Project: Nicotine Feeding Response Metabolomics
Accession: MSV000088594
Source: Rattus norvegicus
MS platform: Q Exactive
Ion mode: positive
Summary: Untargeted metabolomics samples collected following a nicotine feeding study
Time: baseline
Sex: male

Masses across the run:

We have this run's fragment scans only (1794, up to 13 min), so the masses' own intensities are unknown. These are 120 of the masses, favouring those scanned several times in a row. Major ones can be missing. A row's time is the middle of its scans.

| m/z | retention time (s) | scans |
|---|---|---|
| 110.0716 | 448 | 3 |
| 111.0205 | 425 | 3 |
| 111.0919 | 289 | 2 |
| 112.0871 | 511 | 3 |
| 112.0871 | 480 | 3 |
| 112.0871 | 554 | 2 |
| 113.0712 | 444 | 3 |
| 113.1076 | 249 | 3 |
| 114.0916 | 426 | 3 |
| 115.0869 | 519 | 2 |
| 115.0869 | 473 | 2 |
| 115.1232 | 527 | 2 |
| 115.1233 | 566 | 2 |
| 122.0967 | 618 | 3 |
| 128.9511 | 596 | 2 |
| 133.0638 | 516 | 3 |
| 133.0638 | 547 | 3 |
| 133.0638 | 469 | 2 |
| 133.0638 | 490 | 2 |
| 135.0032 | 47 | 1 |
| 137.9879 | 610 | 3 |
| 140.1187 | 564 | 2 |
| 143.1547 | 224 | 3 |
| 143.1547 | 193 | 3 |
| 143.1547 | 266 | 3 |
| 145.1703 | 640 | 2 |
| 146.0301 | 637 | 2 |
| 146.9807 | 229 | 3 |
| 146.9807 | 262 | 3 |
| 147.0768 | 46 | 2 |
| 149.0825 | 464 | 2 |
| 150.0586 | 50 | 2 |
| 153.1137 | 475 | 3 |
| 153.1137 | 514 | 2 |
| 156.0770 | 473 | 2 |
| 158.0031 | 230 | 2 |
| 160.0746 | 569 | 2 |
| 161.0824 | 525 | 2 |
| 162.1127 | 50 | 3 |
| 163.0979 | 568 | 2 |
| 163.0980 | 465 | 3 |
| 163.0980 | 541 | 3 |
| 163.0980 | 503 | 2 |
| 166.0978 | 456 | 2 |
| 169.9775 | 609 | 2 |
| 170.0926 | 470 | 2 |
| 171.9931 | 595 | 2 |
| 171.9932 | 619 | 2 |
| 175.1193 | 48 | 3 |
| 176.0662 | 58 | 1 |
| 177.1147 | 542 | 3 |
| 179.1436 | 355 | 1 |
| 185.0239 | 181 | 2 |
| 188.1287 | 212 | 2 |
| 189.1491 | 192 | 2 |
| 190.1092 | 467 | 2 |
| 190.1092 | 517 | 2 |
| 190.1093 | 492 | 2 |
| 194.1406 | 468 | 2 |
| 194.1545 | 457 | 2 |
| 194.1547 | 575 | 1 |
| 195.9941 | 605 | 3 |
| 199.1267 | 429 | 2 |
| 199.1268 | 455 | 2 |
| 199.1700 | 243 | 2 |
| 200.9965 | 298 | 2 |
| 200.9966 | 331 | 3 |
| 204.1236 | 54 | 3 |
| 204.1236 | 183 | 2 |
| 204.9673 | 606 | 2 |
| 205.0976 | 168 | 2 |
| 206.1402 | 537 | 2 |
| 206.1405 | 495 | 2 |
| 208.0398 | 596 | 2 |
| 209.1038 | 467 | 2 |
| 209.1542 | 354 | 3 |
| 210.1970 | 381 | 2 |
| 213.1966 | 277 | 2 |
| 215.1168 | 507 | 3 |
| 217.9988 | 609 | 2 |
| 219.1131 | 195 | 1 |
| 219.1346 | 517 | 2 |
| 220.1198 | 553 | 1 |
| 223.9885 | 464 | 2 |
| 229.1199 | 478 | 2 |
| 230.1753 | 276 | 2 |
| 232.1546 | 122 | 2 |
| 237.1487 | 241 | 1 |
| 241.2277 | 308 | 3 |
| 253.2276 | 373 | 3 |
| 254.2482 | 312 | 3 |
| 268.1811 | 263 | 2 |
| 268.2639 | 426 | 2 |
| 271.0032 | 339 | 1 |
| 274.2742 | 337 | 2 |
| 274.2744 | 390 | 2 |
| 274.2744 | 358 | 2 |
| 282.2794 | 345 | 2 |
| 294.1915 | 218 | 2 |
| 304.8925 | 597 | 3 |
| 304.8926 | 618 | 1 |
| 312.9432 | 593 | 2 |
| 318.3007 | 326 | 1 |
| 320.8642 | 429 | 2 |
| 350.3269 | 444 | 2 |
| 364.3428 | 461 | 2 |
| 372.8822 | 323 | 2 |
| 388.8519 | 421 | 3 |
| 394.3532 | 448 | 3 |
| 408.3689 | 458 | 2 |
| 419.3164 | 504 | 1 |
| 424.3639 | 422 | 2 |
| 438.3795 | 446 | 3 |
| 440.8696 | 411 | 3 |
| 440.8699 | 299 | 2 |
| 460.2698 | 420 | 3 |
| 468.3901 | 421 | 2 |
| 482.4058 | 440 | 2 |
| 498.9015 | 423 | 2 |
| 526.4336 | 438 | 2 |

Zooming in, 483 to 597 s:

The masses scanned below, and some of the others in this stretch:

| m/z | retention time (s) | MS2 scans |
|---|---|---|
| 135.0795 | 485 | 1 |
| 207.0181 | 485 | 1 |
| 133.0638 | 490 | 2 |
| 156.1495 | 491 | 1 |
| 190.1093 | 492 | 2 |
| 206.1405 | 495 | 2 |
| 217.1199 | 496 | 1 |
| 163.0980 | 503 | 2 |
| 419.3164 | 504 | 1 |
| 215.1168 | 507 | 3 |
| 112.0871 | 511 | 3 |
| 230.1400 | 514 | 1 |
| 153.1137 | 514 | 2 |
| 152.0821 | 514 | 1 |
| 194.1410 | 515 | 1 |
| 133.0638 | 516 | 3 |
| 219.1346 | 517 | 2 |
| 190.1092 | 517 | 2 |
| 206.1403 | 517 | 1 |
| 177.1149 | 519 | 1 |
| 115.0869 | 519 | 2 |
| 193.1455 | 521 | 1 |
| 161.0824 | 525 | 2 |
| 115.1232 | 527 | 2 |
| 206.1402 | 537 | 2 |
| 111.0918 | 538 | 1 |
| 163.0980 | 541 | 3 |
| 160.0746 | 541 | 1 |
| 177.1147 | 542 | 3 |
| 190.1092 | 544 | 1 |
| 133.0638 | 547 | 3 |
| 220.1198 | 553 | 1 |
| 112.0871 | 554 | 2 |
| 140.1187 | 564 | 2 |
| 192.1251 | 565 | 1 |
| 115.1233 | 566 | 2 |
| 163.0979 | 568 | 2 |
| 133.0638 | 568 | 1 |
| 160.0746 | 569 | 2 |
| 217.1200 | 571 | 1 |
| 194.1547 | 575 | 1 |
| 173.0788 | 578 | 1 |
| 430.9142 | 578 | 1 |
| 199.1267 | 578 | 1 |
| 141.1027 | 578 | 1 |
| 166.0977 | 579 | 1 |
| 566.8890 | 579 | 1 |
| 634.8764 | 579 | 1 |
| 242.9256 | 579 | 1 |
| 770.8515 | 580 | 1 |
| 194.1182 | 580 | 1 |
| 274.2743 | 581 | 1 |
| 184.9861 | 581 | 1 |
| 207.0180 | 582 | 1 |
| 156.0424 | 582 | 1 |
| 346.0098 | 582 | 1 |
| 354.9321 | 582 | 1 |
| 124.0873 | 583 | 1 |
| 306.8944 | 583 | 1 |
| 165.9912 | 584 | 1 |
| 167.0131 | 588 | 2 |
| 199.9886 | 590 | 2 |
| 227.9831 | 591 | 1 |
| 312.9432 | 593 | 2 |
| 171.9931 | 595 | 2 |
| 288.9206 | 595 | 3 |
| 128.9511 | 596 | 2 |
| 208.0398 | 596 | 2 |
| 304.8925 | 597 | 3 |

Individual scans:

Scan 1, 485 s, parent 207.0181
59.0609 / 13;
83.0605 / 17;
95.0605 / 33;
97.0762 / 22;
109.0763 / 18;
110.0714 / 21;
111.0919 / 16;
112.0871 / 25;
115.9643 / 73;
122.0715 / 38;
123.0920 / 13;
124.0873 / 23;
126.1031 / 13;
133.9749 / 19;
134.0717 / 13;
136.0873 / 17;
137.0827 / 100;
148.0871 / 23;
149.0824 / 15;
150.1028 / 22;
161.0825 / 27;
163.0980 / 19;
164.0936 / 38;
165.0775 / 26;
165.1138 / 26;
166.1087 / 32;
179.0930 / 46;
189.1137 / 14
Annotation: Small ions: 95.0605 C5H7N2+, 83.0605 C4H7N2+, 59.0609 C2H7N2+. No confident formula. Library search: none.

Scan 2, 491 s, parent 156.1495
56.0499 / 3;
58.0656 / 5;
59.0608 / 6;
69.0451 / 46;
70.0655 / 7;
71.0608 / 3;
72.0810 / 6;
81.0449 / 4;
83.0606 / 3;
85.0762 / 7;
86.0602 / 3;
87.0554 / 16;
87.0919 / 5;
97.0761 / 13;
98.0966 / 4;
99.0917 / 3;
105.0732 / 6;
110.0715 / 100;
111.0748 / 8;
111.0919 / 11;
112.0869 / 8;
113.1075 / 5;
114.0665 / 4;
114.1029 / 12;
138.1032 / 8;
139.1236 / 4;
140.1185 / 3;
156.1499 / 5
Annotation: Likely formula C8H17N3 ([M+H]+, ion C8H18N3+). Some main peaks are unassigned, so the spectrum may be mixed.

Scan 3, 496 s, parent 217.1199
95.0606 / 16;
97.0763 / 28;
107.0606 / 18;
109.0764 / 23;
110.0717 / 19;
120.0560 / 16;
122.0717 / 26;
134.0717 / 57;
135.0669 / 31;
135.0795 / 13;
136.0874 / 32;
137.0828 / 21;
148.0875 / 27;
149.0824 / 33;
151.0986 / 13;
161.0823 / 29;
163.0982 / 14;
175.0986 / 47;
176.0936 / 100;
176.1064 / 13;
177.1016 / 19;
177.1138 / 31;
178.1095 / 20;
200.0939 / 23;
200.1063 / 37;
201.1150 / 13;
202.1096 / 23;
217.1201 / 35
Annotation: Ion formula probably C10H13N6+. This scan alone may not settle the call. Estimated probability 0.72.
Fragment ions:
  217.1201: C10H13N6+ precursor
  200.0939: C10H10N5+ loss of NH3
  178.1095: C8H12N5+ loss of C2HN
  177.1016: C8H11N5+•
  176.1064: C9H12N4+•
  176.0936: C8H10N5+ loss of C2H3N
  175.0986: C9H11N4+ loss of CH2N2
  163.0982: C8H11N4+ loss of C2H2N2
  161.0823: C8H9N4+ loss of C2H4N2
  151.0986: C7H11N4+ loss of C3H2N2
  149.0824: C7H9N4+ loss of C3H4N2
  148.0875: C8H10N3+ loss of C2H3N3
  137.0828: C6H9N4+ loss of C4H4N2
  136.0874: C7H10N3+ loss of C3H3N3
  135.0795: C7H9N3+•
  135.0669: C6H7N4+ loss of C4H6N2
  134.0717: C7H8N3+ loss of C3H5N3
  122.0717: C6H8N3+ loss of C4H5N3
  120.0560: C6H6N3+ loss of C4H7N3
  110.0717: C5H8N3+ loss of C5H5N3
  109.0764: C6H9N2+ loss of C4H4N4
  107.0606: C6H7N2+ loss of C4H6N4
  97.0763: C5H9N2+ loss of C5H4N4
  95.0606: C5H7N2+ loss of C5H6N4

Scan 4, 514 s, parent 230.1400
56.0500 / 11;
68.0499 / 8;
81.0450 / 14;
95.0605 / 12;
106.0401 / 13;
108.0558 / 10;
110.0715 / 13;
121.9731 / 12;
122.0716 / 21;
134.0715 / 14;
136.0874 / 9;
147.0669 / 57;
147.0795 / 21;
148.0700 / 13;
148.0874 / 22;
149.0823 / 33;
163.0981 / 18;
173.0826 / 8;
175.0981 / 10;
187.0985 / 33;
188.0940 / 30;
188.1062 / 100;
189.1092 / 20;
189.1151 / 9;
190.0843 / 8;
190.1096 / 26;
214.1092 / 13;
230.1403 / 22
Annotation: Ion formula probably C12H16N5+. This ion alone may not settle the call. Estimated probability 0.77.
Fragment ions:
  230.1403: C12H16N5+ precursor
  214.1092: C11H12N5+ loss of CH4
  190.1096: C9H12N5+ loss of C3H4
  188.1062: C10H12N4+•
  188.0940: C9H10N5+ loss of C3H6
  187.0985: C10H11N4+ loss of C2H5N
  175.0981: C9H11N4+ loss of C3H5N
  173.0826: C9H9N4+ loss of C3H7N
  163.0981: C8H11N4+ loss of C4H5N
  149.0823: C7H9N4+ loss of C5H7N
  148.0874: C8H10N3+ loss of C4H6N2
  147.0795: C8H9N3+•
  147.0669: C7H7N4+ loss of C5H9N
  136.0874: C7H10N3+ loss of C5H6N2
  134.0715: C7H8N3+ loss of C5H8N2
  122.0716: C6H8N3+ loss of C6H8N2
  110.0715: C5H8N3+ loss of C7H8N2
  108.0558: C5H6N3+ loss of C7H10N2
  106.0401: C5H4N3+ loss of C7H12N2
  95.0605: C5H7N2+ loss of C7H9N3
  81.0450: C4H5N2+ loss of C8H11N3
  68.0499: C4H6N+ loss of C8H10N4
  56.0500: C3H6N+ loss of C9H10N4

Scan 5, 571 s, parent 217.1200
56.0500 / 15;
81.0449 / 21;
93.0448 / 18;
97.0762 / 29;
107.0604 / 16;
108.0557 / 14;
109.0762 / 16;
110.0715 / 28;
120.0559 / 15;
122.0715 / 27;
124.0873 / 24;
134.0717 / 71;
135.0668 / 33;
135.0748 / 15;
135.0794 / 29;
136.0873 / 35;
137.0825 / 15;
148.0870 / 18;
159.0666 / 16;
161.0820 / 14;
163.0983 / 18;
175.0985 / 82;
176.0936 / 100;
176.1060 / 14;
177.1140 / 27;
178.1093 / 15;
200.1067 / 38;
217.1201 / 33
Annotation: Ion formula probably C10H13N6+. This scan alone may not settle the call. Estimated probability 0.72.
Fragment ions:
  217.1201: C10H13N6+ precursor
  178.1093: C8H12N5+ loss of C2HN
  176.1060: C9H12N4+•
  176.0936: C8H10N5+ loss of C2H3N
  175.0985: C9H11N4+ loss of CH2N2
  163.0983: C8H11N4+ loss of C2H2N2
  161.0820: C8H9N4+ loss of C2H4N2
  159.0666: C8H7N4+ loss of C2H6N2
  148.0870: C8H10N3+ loss of C2H3N3
  137.0825: C6H9N4+ loss of C4H4N2
  136.0873: C7H10N3+ loss of C3H3N3
  135.0794: C7H9N3+•
  135.0668: C6H7N4+ loss of C4H6N2
  134.0717: C7H8N3+ loss of C3H5N3
  124.0873: C6H10N3+ loss of C4H3N3
  122.0715: C6H8N3+ loss of C4H5N3
  120.0559: C6H6N3+ loss of C4H7N3
  110.0715: C5H8N3+ loss of C5H5N3
  109.0762: C6H9N2+ loss of C4H4N4
  108.0557: C5H6N3+ loss of C5H7N3
  107.0604: C6H7N2+ loss of C4H6N4
  97.0762: C5H9N2+ loss of C5H4N4
  93.0448: C5H5N2+ loss of C5H8N4
  81.0449: C4H5N2+ loss of C6H8N4
  56.0500: C3H6N+ loss of C7H7N5

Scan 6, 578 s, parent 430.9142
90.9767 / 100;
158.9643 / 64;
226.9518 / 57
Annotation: Reads as salt cluster ion. Estimated probability 0.84.

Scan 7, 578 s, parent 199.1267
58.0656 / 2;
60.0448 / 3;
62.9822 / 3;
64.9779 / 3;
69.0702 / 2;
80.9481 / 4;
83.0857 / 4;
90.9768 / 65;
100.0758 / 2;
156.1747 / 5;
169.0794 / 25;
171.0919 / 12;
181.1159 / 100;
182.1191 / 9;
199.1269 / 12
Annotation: Precursor loses H2O to 181.1159. No confident formula. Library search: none.

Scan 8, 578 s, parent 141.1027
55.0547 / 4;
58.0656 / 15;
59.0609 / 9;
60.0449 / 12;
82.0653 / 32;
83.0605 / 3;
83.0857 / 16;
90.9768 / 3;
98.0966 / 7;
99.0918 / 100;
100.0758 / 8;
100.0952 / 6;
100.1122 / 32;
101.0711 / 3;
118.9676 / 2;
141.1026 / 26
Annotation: Likely formula C7H12N2O ([M+H]+, ion C7H13N2O+). Estimated probability 0.83.
Fragment ions:
  141.1026: C7H13N2O+ precursor
  100.0758: C5H10NO+ loss of C2H3N
  99.0918: C5H11N2+ loss of C2H2O
  98.0966: C6H12N+ loss of HNCO
  83.0857: C6H11+ loss of CH2N2O
  82.0653: C5H8N+ loss of C2H5NO
  60.0449: C2H6NO+ loss of C5H7N
  59.0609: C2H7N2+ loss of C5H6O
  58.0656: C3H8N+ loss of C4H5NO

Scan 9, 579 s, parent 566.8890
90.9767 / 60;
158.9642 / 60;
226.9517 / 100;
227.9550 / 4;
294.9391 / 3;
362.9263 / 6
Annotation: Reads as salt cluster ion. Estimated probability 0.80.

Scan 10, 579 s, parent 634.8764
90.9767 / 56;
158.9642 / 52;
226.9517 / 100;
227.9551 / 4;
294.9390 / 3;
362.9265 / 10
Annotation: Reads as salt cluster ion. Estimated probability 0.80.

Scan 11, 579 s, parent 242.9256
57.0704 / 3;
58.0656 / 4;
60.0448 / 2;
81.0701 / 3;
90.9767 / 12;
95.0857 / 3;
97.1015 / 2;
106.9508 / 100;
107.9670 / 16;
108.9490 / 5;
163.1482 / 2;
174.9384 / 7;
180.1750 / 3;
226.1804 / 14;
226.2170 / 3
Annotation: Reads as salt cluster ion (C3HO4F3Na2K+). Estimated probability 0.97.

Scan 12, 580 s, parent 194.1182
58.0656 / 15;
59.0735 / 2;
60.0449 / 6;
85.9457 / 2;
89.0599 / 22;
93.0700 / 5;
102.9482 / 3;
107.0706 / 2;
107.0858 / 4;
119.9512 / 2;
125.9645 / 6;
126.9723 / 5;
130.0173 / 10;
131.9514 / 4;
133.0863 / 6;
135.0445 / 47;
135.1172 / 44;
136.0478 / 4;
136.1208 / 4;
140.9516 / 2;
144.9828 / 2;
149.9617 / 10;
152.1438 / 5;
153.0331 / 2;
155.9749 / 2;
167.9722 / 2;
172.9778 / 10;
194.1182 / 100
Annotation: Ion formula probably C11H16NO2+. Estimated probability 0.80.
Fragment ions:
  194.1182: C11H16NO2+ precursor
  135.1172: C10H15+ loss of CHNO2
  135.0445: C8H7O2+ loss of C3H9N
  107.0858: C8H11+ loss of C3H5NO2
  93.0700: C7H9+ loss of C4H7NO2
  60.0449: C2H6NO+ loss of C9H10O
  58.0656: C3H8N+ loss of C8H8O2

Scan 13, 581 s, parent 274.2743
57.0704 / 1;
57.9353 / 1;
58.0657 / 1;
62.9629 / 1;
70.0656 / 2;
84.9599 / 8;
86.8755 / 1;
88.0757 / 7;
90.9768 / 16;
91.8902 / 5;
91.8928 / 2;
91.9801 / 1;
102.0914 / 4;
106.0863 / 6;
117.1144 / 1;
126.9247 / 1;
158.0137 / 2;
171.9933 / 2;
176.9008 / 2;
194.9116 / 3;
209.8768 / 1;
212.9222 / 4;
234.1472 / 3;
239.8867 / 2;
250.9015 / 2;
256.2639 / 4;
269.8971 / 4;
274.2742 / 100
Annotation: Ion formula probably C16H36NO2+.

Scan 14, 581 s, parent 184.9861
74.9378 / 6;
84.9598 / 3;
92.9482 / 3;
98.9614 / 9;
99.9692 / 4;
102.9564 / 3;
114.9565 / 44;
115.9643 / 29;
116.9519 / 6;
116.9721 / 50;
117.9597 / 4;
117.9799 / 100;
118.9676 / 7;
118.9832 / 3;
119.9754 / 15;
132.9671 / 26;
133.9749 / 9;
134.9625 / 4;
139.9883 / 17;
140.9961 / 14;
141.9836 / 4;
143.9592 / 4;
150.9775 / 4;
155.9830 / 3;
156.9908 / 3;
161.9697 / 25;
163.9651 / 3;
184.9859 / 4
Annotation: Reads as inorganic or metal-containing ion. Estimated probability 0.80.

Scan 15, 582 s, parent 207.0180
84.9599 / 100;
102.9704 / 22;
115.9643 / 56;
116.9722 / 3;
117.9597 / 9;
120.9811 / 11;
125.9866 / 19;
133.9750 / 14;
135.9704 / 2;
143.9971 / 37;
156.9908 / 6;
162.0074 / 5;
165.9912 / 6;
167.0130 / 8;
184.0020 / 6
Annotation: Reads as inorganic or metal-containing ion. Estimated probability 0.80.

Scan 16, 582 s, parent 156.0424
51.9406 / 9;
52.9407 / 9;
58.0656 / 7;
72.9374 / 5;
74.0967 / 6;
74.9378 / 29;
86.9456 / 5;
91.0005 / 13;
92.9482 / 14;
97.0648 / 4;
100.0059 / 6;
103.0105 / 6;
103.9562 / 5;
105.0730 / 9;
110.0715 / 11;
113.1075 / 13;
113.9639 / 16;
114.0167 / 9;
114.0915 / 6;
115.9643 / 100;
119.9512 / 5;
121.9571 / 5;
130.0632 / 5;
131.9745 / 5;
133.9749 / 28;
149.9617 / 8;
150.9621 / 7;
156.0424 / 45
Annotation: Reads as inorganic or metal-containing ion. This scan alone may not settle the call. Estimated probability 0.78.

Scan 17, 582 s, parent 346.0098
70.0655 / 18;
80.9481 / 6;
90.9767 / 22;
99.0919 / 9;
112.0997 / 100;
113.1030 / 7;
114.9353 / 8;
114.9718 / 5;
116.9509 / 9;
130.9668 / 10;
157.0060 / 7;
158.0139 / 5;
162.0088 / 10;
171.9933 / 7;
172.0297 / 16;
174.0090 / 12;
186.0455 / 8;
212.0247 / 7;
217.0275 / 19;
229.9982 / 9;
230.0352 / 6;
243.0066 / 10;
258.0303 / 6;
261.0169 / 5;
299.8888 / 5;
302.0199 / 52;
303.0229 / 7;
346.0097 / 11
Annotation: Reads as iron adduct ion (FeC10H14N2O8+). This scan alone may not settle the call. Estimated probability 0.70.

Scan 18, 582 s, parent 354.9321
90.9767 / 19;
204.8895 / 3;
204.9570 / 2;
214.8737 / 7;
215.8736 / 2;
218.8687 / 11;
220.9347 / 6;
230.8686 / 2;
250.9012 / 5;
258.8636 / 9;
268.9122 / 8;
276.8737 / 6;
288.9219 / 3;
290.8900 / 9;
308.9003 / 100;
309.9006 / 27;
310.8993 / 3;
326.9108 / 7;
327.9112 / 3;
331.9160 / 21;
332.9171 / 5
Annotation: Reads as inorganic or metal-containing ion. Estimated probability 0.80.

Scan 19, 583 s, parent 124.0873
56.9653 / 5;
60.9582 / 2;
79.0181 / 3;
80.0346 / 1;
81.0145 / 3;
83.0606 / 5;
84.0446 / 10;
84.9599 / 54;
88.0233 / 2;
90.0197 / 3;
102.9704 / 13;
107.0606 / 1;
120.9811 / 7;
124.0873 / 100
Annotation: Ion formula C6H10N3+; adduct and structure open. May be an in-source fragment.

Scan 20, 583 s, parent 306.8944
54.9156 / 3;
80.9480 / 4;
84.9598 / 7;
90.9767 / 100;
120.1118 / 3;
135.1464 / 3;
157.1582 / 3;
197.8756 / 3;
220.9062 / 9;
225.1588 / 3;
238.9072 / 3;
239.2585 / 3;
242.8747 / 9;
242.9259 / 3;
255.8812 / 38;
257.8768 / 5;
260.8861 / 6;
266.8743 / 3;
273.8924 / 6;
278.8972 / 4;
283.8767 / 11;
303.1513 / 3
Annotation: Reads as inorganic or metal-containing ion. Estimated probability 0.80.

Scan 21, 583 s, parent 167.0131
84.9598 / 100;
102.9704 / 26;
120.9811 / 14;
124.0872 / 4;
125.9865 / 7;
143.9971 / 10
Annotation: Reads as inorganic or metal-containing ion. Estimated probability 0.80.

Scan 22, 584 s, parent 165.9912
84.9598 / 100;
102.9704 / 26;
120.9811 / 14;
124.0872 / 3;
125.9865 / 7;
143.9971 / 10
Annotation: Reads as inorganic or metal-containing ion. Estimated probability 0.80.

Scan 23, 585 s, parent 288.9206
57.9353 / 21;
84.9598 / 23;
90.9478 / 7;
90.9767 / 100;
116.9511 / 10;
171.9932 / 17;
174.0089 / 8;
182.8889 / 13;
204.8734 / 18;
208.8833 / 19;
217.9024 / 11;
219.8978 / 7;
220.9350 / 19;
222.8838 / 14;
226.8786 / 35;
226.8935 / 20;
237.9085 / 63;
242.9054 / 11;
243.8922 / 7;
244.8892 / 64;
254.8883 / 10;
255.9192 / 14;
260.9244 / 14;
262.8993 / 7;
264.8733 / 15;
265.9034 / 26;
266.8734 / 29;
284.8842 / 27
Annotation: Reads as inorganic or metal-containing ion. Estimated probability 0.80.

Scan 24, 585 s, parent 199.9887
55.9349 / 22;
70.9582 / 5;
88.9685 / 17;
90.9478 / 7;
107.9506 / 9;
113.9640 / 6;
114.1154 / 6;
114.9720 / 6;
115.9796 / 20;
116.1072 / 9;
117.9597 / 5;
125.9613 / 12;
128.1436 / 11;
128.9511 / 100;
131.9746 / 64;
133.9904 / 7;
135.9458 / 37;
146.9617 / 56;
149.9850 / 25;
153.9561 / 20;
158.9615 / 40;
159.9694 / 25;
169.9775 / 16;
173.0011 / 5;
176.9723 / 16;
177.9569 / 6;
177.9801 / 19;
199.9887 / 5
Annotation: Reads as inorganic or metal-containing ion. Estimated probability 0.80.

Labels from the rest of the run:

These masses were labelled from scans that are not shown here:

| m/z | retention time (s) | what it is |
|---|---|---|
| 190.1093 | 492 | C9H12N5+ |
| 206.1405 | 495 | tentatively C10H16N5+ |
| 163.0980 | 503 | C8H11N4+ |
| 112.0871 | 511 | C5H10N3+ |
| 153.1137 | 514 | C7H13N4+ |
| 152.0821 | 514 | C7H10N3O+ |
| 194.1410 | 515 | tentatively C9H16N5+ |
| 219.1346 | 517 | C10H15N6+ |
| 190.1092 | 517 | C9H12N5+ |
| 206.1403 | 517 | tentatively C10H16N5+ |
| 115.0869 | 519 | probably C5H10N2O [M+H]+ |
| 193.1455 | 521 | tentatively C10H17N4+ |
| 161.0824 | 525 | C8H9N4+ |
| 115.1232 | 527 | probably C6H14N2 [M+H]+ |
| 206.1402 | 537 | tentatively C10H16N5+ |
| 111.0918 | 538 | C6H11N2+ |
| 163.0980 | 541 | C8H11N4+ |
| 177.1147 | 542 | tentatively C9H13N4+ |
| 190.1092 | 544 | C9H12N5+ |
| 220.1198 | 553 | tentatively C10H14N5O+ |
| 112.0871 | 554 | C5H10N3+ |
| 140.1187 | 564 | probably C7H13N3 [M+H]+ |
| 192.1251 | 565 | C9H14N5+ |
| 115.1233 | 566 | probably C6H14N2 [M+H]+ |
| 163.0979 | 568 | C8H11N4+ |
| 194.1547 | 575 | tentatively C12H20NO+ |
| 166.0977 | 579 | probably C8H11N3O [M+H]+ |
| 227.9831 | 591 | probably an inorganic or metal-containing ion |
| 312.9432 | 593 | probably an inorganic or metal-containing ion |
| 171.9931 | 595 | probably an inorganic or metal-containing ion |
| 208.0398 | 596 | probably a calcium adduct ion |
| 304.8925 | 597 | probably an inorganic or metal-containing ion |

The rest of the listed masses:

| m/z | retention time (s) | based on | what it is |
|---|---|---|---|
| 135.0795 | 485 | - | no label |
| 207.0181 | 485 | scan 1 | no label |
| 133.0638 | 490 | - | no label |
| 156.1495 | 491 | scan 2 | probably C8H17N3 [M+H]+ (the spectrum may be mixed) |
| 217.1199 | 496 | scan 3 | tentatively C10H13N6+ |
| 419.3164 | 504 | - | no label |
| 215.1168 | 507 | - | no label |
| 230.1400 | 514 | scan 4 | tentatively C12H16N5+ |
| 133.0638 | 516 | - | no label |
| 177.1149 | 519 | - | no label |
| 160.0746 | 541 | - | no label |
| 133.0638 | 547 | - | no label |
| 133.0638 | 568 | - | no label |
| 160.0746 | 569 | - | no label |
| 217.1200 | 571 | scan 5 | tentatively C10H13N6+ |
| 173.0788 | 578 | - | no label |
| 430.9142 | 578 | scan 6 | probably a salt cluster ion |
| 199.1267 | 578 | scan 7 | no label |
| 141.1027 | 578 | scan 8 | probably C7H12N2O [M+H]+ |
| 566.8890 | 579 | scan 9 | probably a salt cluster ion |
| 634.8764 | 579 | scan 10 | probably a salt cluster ion |
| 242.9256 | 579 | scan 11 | probably a salt cluster ion |
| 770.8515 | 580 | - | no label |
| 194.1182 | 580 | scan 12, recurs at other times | tentatively C11H16NO2+ (perhaps background, or a peak's tail) |
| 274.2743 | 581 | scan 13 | tentatively C16H36NO2+ |
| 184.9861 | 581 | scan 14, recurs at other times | probably an inorganic or metal-containing ion (perhaps background, or a peak's tail) |
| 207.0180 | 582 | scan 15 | probably an inorganic or metal-containing ion |
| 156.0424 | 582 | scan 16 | probably an inorganic or metal-containing ion |
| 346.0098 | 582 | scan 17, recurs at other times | probably an iron adduct ion (perhaps background, or a peak's tail) |
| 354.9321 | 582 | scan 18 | probably an inorganic or metal-containing ion |
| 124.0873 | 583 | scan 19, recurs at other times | probably C6H10N3+ (perhaps background, or a peak's tail) |
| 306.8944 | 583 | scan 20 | probably an inorganic or metal-containing ion |
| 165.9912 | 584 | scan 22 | probably an inorganic or metal-containing ion |
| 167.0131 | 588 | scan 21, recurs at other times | probably an inorganic or metal-containing ion (perhaps background, or a peak's tail) |
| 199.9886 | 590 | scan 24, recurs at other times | probably an inorganic or metal-containing ion (perhaps background, or a peak's tail) |
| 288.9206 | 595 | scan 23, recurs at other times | probably an inorganic or metal-containing ion (perhaps background, or a peak's tail) |
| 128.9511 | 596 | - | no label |